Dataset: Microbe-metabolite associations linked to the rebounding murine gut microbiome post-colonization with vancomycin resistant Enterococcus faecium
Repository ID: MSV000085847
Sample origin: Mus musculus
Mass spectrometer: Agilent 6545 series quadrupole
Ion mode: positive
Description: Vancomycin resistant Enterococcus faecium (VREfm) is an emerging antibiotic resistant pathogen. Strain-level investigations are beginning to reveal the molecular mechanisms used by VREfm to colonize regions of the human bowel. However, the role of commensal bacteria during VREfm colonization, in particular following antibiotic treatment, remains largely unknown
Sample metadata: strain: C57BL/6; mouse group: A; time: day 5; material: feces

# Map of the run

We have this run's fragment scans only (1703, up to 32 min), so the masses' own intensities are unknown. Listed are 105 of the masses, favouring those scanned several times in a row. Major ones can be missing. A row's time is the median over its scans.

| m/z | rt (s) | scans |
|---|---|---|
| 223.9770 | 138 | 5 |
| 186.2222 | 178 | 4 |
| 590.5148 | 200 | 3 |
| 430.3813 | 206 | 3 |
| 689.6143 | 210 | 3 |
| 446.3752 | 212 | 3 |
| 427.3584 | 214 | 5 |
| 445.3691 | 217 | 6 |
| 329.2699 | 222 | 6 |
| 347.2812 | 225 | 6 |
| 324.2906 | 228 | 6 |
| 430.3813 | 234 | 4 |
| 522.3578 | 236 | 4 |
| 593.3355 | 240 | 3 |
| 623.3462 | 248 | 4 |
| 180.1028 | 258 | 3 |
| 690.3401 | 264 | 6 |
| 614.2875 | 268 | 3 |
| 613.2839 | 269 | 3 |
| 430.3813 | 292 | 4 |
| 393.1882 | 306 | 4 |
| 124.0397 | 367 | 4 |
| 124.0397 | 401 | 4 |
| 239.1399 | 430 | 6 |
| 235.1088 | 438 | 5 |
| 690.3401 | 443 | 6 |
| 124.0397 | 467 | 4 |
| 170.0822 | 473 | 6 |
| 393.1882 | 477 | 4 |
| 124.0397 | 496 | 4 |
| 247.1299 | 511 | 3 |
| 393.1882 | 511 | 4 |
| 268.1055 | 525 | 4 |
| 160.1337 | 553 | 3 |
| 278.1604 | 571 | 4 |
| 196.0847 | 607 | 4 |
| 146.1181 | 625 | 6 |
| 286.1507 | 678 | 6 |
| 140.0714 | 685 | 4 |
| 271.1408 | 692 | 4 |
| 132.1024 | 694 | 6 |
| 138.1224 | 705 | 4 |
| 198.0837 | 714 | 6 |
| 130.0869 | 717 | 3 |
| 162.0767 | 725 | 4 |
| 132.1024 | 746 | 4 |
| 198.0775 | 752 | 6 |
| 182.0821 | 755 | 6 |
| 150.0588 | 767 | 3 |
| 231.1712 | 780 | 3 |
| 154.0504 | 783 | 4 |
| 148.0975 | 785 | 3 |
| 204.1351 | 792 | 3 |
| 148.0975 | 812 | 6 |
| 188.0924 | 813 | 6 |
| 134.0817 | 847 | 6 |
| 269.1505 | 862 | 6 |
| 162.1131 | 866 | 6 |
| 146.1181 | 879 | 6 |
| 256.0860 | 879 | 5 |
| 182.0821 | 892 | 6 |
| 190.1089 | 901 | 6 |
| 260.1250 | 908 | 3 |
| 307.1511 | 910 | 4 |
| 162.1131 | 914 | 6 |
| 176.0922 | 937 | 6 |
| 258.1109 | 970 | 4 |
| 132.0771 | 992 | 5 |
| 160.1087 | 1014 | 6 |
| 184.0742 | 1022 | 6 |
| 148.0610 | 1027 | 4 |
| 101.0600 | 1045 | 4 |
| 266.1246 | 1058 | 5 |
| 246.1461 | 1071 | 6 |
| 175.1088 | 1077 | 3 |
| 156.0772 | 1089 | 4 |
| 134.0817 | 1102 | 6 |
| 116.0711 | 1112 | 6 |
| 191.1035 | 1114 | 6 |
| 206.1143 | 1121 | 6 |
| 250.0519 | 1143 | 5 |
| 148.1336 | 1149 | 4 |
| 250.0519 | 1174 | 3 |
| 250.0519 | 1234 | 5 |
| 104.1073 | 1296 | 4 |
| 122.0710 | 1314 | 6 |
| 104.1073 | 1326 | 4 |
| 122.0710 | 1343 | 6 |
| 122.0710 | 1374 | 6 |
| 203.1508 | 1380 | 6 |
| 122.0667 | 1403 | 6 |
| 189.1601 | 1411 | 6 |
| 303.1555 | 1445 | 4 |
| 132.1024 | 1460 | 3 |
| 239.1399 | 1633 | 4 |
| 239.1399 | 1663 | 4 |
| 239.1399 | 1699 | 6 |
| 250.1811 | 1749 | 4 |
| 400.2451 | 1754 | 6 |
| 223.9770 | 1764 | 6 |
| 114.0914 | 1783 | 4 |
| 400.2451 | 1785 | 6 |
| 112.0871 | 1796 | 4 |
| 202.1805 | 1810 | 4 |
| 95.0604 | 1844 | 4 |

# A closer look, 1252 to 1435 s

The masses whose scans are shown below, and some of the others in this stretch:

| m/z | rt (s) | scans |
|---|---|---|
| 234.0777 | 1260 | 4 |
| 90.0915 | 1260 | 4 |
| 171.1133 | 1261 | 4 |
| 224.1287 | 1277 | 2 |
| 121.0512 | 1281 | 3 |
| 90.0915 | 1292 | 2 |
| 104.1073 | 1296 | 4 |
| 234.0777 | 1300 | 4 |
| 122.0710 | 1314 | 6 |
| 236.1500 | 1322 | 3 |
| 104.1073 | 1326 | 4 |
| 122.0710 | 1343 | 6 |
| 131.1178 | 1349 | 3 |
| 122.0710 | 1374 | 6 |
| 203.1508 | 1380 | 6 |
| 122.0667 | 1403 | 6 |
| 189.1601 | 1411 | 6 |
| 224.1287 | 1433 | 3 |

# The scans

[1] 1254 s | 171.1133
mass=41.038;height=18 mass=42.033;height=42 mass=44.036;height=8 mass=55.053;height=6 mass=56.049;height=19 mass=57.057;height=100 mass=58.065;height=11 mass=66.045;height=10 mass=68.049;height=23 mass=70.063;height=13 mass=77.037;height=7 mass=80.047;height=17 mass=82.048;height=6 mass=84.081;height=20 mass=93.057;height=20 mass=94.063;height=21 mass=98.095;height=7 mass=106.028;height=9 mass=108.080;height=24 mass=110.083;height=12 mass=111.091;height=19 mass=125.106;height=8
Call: Ion C8H15N2O2+, likely [M+H]+ of C8H14N2O2; structure open. Estimated probability 0.94.
Peak formulas, by exact mass:
- m/z 41.038 C3H5+
- m/z 42.033 C2H4N+
- m/z 56.049 C3H6N+
- m/z 58.065 C3H8N+
- m/z 68.049 C4H6N+
- m/z 84.081 C5H10N+ (loss of C3H5NO2)
- m/z 93.057 C6H7N+•
- m/z 108.080 C7H10N+ (loss of CH5NO2)
- m/z 111.091 C6H11N2+ (loss of C2H4O2)
- m/z 125.106 C7H13N2+ (loss of CH2O2)

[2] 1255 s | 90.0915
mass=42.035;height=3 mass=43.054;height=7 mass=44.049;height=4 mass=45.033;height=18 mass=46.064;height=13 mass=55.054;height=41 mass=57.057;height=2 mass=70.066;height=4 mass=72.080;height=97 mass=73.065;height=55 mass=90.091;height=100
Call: Ion formula C4H12NO+; adduct and structure open. Estimated probability 1.00. Class: Organonitrogen compounds. May be an in-source fragment.
Peak formulas, by exact mass:
- m/z 43.054 C3H7+ (loss of CH5NO)
- m/z 44.049 C2H6N+ (loss of C2H6O)
- m/z 45.033 C2H5O+ (loss of C2H7N)
- m/z 46.064 C2H8N+ (loss of C2H4O)
- m/z 55.054 C4H7+ (loss of H2O + NH3)
- m/z 72.080 C4H10N+ (loss of H2O)
- m/z 73.065 C4H9O+ (loss of NH3)
- m/z 90.091 precursor

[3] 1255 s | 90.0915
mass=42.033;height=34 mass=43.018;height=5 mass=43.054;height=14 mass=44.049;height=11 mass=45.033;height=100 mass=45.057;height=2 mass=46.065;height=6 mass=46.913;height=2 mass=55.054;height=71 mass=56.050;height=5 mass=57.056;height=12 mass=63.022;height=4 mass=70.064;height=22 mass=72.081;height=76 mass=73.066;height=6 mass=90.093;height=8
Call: Ion formula C4H12NO+; adduct and structure open. May be an in-source fragment. Estimated probability 1.00.
Peak formulas, by exact mass:
- m/z 42.033 C2H4N+
- m/z 43.018 C2H3O+
- m/z 43.054 C3H7+ (loss of CH5NO)
- m/z 44.049 C2H6N+ (loss of C2H6O)
- m/z 45.033 C2H5O+ (loss of C2H7N)
- m/z 46.065 C2H8N+ (loss of C2H4O)
- m/z 55.054 C4H7+ (loss of H2O + NH3)
- m/z 56.050 C3H6N+
- m/z 72.081 C4H10N+ (loss of H2O)
- m/z 73.066 C4H9O+ (loss of NH3)

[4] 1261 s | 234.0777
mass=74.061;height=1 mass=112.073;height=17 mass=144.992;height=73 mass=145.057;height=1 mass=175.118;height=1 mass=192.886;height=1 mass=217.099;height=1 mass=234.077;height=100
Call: Ion C7H17NNaO4S+, likely [M+Na]+ of C7H17NO4S; structure open. Estimated probability 0.99.
Peak formulas, by exact mass:
- m/z 112.073 C4H11NNaO+
- m/z 144.992 C3H6NaO3S+ (loss of C4H11NO)
- m/z 234.077 precursor
Candidates for C7H17NO4S [M+Na]+, with the chance of each:
- 0.54 C[N+](C)(CCO)CCCS(=O)(=O)[O-]
- 0.46 none of these

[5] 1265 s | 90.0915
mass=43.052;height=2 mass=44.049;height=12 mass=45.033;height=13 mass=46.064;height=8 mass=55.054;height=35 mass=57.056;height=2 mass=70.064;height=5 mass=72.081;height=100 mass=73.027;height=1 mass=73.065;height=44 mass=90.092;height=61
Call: Ion C4H12NO+, likely [M+H]+ of C4H11NO; structure open. Estimated probability 1.00.
Peak formulas, by exact mass:
- m/z 44.049 C2H6N+ (loss of C2H6O)
- m/z 45.033 C2H5O+ (loss of C2H7N)
- m/z 46.064 C2H8N+ (loss of C2H4O)
- m/z 55.054 C4H7+ (loss of H2O + NH3)
- m/z 72.081 C4H10N+ (loss of H2O)
- m/z 73.065 C4H9O+ (loss of NH3)
- m/z 90.092 precursor
Candidates for C4H11NO [M+H]+, with the chance of each:
- 0.40 Dimethylethanolamine, CN(C)CCO
- 0.09 4-Amino-1-butanol, NCCCCO
- 0.04 3-aminobutan-2-ol, CC(N)C(C)O
- 0.47 none of these

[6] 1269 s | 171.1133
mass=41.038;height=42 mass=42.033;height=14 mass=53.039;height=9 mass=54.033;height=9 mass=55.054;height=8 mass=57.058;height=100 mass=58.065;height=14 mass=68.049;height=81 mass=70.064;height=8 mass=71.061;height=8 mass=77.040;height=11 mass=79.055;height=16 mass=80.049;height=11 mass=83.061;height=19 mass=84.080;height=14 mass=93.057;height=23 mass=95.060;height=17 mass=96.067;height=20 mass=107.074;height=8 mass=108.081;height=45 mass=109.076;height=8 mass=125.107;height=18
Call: Ion formula C8H15N2O2+; adduct and structure open. Estimated probability 0.99.
Peak formulas, by exact mass:
- m/z 41.038 C3H5+
- m/z 42.033 C2H4N+
- m/z 53.039 C4H5+
- m/z 54.033 C3H4N+
- m/z 55.054 C4H7+
- m/z 58.065 C3H8N+
- m/z 68.049 C4H6N+
- m/z 71.061 C3H7N2+
- m/z 79.055 C6H7+ (loss of C2H8N2O2)
- m/z 80.049 C5H6N+ (loss of C3H9NO2)
- m/z 83.061 C4H7N2+ (loss of C4H8O2)
- m/z 84.080 C5H10N+ (loss of C3H5NO2)
- m/z 93.057 C6H7N+•
- m/z 95.060 C5H7N2+ (loss of C3H8O2)
- m/z 108.081 C7H10N+ (loss of CH5NO2)
- m/z 109.076 C6H9N2+ (loss of C2H6O2)
- m/z 125.107 C7H13N2+ (loss of CH2O2)

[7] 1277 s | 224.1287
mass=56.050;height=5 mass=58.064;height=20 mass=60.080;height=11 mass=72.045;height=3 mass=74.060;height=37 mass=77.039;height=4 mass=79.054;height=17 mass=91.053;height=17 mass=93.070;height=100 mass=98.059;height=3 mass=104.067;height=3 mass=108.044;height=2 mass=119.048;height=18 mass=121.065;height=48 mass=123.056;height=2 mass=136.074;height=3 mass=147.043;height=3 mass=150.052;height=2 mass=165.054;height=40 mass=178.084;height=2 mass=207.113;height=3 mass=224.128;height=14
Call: Ion formula C12H18NO3+; adduct and structure open. Estimated probability 1.00.
Peak formulas, by exact mass:
- m/z 56.050 C3H6N+
- m/z 58.064 C3H8N+
- m/z 60.080 C3H10N+
- m/z 74.060 C3H8NO+
- m/z 79.054 C6H7+
- m/z 91.053 C7H7+
- m/z 93.070 C7H9+
- m/z 121.065 C8H9O+
- m/z 165.054 C9H9O3+ (loss of C3H9N)
- m/z 224.128 precursor
Candidates for C12H18NO3 [M]+, with the chance of each:
- 0.10 tyrosine betaine, C[N+](C)(C)C(Cc1ccc(O)cc1)C(=O)O
- 0.05 C[N+](C)(C)CC(OC(=O)O)c1ccccc1 (in silico)
- 0.85 none of these

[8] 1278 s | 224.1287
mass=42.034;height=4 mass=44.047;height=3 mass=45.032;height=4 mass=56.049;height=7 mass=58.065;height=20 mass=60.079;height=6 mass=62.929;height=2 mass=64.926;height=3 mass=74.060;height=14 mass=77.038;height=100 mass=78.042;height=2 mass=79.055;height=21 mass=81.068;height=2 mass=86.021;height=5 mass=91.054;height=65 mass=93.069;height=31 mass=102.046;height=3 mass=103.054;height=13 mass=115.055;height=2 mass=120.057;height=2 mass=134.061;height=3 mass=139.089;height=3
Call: Ion formula C12H18NO3+; adduct and structure open. Estimated probability 1.00.
Peak formulas, by exact mass:
- m/z 42.034 C2H4N+
- m/z 56.049 C3H6N+
- m/z 58.065 C3H8N+
- m/z 74.060 C3H8NO+
- m/z 77.038 C6H5+
- m/z 79.055 C6H7+
- m/z 91.054 C7H7+
- m/z 93.069 C7H9+
- m/z 103.054 C8H7+

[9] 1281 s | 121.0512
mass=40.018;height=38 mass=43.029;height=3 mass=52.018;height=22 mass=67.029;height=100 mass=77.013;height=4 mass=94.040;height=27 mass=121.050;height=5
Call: C5H4N4, seen as [M+H]+. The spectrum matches Purine, c1ncc2nc[nH]c2n1 (MSI level 2).
Peak formulas, by exact mass:
- m/z 40.018 C2H2N+ (loss of C3H3N3)
- m/z 52.018 C3H2N+ (loss of C2H3N3)
- m/z 67.029 C3H3N2+ (loss of C2H2N2)
- m/z 94.040 C4H4N3+ (loss of HCN)
- m/z 121.050 precursor

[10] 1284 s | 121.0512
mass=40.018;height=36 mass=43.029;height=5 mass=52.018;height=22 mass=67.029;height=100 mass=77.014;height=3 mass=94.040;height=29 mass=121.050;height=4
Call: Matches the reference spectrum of Purine. Formula C5H4N4, ion [M+H]+, structure n1cncc2nc[nH]c12.
Peak formulas, by exact mass:
- m/z 40.018 C2H2N+ (loss of C3H3N3)
- m/z 52.018 C3H2N+ (loss of C2H3N3)
- m/z 67.029 C3H3N2+ (loss of C2H2N2)
- m/z 94.040 C4H4N3+ (loss of HCN)
- m/z 121.050 precursor

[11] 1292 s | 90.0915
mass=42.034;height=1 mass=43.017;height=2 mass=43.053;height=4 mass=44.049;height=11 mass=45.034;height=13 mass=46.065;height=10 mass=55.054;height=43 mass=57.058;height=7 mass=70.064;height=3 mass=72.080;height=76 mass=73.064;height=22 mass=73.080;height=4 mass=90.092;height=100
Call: Ion formula C4H12NO+; adduct and structure open. May be an in-source fragment. Estimated probability 1.00.
Peak formulas, by exact mass:
- m/z 43.053 C3H7+ (loss of CH5NO)
- m/z 44.049 C2H6N+ (loss of C2H6O)
- m/z 45.034 C2H5O+ (loss of C2H7N)
- m/z 46.065 C2H8N+ (loss of C2H4O)
- m/z 55.054 C4H7+ (loss of H2O + NH3)
- m/z 72.080 C4H10N+ (loss of H2O)
- m/z 73.064 C4H9O+ (loss of NH3)
- m/z 90.092 precursor

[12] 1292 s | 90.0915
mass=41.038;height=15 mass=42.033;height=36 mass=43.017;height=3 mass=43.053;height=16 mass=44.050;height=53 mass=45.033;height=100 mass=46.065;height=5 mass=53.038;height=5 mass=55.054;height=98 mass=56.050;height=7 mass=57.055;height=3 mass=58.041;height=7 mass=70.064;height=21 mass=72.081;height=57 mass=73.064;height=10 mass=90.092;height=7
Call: Ion formula C4H12NO+; adduct and structure open. May be an in-source fragment. Estimated probability 1.00.
Peak formulas, by exact mass:
- m/z 41.038 C3H5+
- m/z 42.033 C2H4N+
- m/z 43.053 C3H7+ (loss of CH5NO)
- m/z 44.050 C2H6N+ (loss of C2H6O)
- m/z 45.033 C2H5O+ (loss of C2H7N)
- m/z 46.065 C2H8N+ (loss of C2H4O)
- m/z 55.054 C4H7+ (loss of H2O + NH3)
- m/z 56.050 C3H6N+
- m/z 72.081 C4H10N+ (loss of H2O)
- m/z 73.064 C4H9O+ (loss of NH3)
- m/z 90.092 precursor

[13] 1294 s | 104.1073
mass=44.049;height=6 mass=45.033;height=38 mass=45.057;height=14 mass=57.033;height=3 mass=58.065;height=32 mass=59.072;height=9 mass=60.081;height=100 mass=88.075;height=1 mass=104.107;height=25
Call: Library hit: Choline; C5H14NO; [M]+; C[N+](C)(C)CCO.
Peak formulas, by exact mass:
- m/z 44.049 C2H6N+ (loss of C3H8O)
- m/z 45.033 C2H5O+ (loss of C3H9N)
- m/z 58.065 C3H8N+ dimethyliminium
- m/z 60.081 C3H10N+ protonated trimethylamine
- m/z 104.107 precursor

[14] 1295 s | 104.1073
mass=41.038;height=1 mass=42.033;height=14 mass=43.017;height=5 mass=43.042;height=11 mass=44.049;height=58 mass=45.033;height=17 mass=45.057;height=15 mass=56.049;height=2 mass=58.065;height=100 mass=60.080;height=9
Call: Choline, C5H14NO, [M]+, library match (level 2). SMILES C[N+](C)(C)CCO.
Peak formulas, by exact mass:
- m/z 42.033 C2H4N+
- m/z 43.017 C2H3O+
- m/z 44.049 C2H6N+ (loss of C3H8O)
- m/z 45.033 C2H5O+ (loss of C3H9N)
- m/z 56.049 C3H6N+
- m/z 58.065 C3H8N+ dimethyliminium
- m/z 60.080 C3H10N+ protonated trimethylamine

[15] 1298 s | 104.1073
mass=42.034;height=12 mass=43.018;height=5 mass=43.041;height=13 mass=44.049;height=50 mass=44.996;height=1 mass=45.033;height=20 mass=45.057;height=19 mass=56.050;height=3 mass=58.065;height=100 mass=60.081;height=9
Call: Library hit: Choline; C5H14NO; [M]+; C[N+](C)(C)CCO.
Peak formulas, by exact mass:
- m/z 42.034 C2H4N+
- m/z 43.018 C2H3O+
- m/z 44.049 C2H6N+ (loss of C3H8O)
- m/z 45.033 C2H5O+ (loss of C3H9N)
- m/z 56.050 C3H6N+
- m/z 58.065 C3H8N+ dimethyliminium
- m/z 60.081 C3H10N+ protonated trimethylamine

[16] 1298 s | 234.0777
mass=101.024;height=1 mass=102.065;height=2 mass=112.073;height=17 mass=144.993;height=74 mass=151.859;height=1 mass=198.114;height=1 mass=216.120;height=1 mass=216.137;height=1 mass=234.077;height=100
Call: Ion C7H17NNaO4S+, likely [M+Na]+ of C7H17NO4S; structure open. Estimated probability 0.96.
Peak formulas, by exact mass:
- m/z 112.073 C4H11NNaO+
- m/z 144.993 C3H6NaO3S+ (loss of C4H11NO)
- m/z 234.077 precursor
Candidates for C7H17NO4S [M+Na]+, with the chance of each:
- 0.46 C[N+](C)(CCO)CCCS(=O)(=O)[O-]
- 0.54 none of these

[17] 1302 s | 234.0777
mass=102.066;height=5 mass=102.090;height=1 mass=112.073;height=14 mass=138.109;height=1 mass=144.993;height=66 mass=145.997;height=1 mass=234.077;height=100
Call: Ion C7H17NNaO4S+, likely [M+Na]+ of C7H17NO4S; structure open. Estimated probability 0.96.
Peak formulas, by exact mass:
- m/z 112.073 C4H11NNaO+
- m/z 144.993 C3H6NaO3S+ (loss of C4H11NO)
- m/z 234.077 precursor
Candidates for C7H17NO4S [M+Na]+, with the chance of each:
- 0.46 C[N+](C)(CCO)CCCS(=O)(=O)[O-]
- 0.54 none of these

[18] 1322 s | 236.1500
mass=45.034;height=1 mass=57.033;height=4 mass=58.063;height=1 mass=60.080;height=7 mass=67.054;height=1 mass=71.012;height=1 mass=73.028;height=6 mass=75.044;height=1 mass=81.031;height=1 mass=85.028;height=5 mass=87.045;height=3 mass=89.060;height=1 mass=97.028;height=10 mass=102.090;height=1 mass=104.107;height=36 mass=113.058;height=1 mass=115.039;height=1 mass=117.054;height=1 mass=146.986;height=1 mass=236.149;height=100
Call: Ion C10H22NO5+, likely [M]+ of C10H22NO5; structure open. Estimated probability 0.94.
Peak formulas, by exact mass:
- m/z 57.033 C3H5O+
- m/z 60.080 C3H10N+
- m/z 73.028 C3H5O2+
- m/z 85.028 C4H5O2+
- m/z 97.028 C5H5O2+
- m/z 104.107 C5H14NO+
- m/z 236.149 precursor
Candidates for C10H22NO5 [M]+, with the chance of each:
- 0.08 C[N+](C)(C)CCOC1OCC(O)C(O)C1O (in silico)
- 0.07 C[N+](C)(C)CCOC1OC(CO)C(O)C1O (in silico)
- 0.85 none of these

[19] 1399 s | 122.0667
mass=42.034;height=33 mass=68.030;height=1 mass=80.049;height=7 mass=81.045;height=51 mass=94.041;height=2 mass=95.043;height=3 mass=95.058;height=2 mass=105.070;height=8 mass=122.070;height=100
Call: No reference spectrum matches. No formula scored well. Low-mass fragments fit 42.034 C2H4N+.

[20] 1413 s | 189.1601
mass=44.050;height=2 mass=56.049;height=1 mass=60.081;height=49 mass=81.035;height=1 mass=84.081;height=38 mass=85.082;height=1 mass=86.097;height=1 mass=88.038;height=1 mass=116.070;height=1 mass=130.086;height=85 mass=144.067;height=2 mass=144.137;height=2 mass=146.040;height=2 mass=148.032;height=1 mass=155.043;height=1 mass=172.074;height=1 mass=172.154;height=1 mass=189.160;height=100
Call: Ion formula C9H21N2O2+; adduct and structure open. Estimated probability 1.00.
Peak formulas, by exact mass:
- m/z 60.081 C3H10N+
- m/z 84.081 C5H10N+
- m/z 130.086 C6H12NO2+ (loss of C3H9N)
- m/z 189.160 precursor

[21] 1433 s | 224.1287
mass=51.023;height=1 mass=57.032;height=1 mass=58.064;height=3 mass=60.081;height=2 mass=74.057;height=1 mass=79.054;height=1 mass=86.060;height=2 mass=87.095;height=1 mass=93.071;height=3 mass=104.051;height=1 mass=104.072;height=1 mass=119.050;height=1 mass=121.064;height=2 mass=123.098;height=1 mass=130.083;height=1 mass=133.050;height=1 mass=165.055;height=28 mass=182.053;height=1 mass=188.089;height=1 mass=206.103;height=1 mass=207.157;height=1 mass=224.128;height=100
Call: Ion formula C12H18NO3+; adduct and structure open. A better scan would help confirm this. Estimated probability 0.98.
Peak formulas, by exact mass:
- m/z 58.064 C3H8N+
- m/z 60.081 C3H10N+
- m/z 86.060 C4H8NO+
- m/z 121.064 C8H9O+
- m/z 165.055 C9H9O3+ (loss of C3H9N)
- m/z 224.128 precursor
Candidates for C12H18NO3 [M]+, with the chance of each:
- 0.09 tyrosine betaine, C[N+](C)(C)C(Cc1ccc(O)cc1)C(=O)O
- 0.04 C[N+](C)(C)CC(OC(=O)O)c1ccccc1 (in silico)
- 0.87 none of these

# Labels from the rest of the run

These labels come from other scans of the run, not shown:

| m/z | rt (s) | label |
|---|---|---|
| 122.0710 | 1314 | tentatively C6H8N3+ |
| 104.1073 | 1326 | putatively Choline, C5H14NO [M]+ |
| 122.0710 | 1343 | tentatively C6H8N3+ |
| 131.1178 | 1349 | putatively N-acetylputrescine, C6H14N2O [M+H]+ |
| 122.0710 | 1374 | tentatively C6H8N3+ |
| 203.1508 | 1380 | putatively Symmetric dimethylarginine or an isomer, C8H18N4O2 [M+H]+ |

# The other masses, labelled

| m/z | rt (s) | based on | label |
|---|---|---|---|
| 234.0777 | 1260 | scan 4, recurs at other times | probably C7H17NO4S [M+Na]+ (perhaps background, or a peak's tail) |
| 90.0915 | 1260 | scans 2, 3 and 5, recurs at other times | probably C4H11NO [M+H]+ (perhaps background, or a peak's tail) |
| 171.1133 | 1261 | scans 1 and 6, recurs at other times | probably C8H14N2O2 [M+H]+ (perhaps background, or a peak's tail) |
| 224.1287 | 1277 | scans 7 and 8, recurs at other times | C12H18NO3+ (perhaps background, or a peak's tail) |
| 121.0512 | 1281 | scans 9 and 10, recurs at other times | putatively Purine, C5H4N4 [M+H]+ (perhaps background, or a peak's tail) |
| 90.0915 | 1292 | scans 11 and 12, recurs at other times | C4H12NO+ (perhaps background, or a peak's tail) |
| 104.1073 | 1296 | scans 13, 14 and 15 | putatively Choline, C5H14NO [M]+ |
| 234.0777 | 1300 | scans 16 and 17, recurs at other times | probably C7H17NO4S [M+Na]+ (perhaps background, or a peak's tail) |
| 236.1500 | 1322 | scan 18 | probably C10H22NO5 [M]+ |
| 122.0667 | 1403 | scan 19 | no label |
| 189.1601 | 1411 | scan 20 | C9H21N2O2+ |
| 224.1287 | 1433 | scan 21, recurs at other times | probably C12H18NO3+ (perhaps background, or a peak's tail) |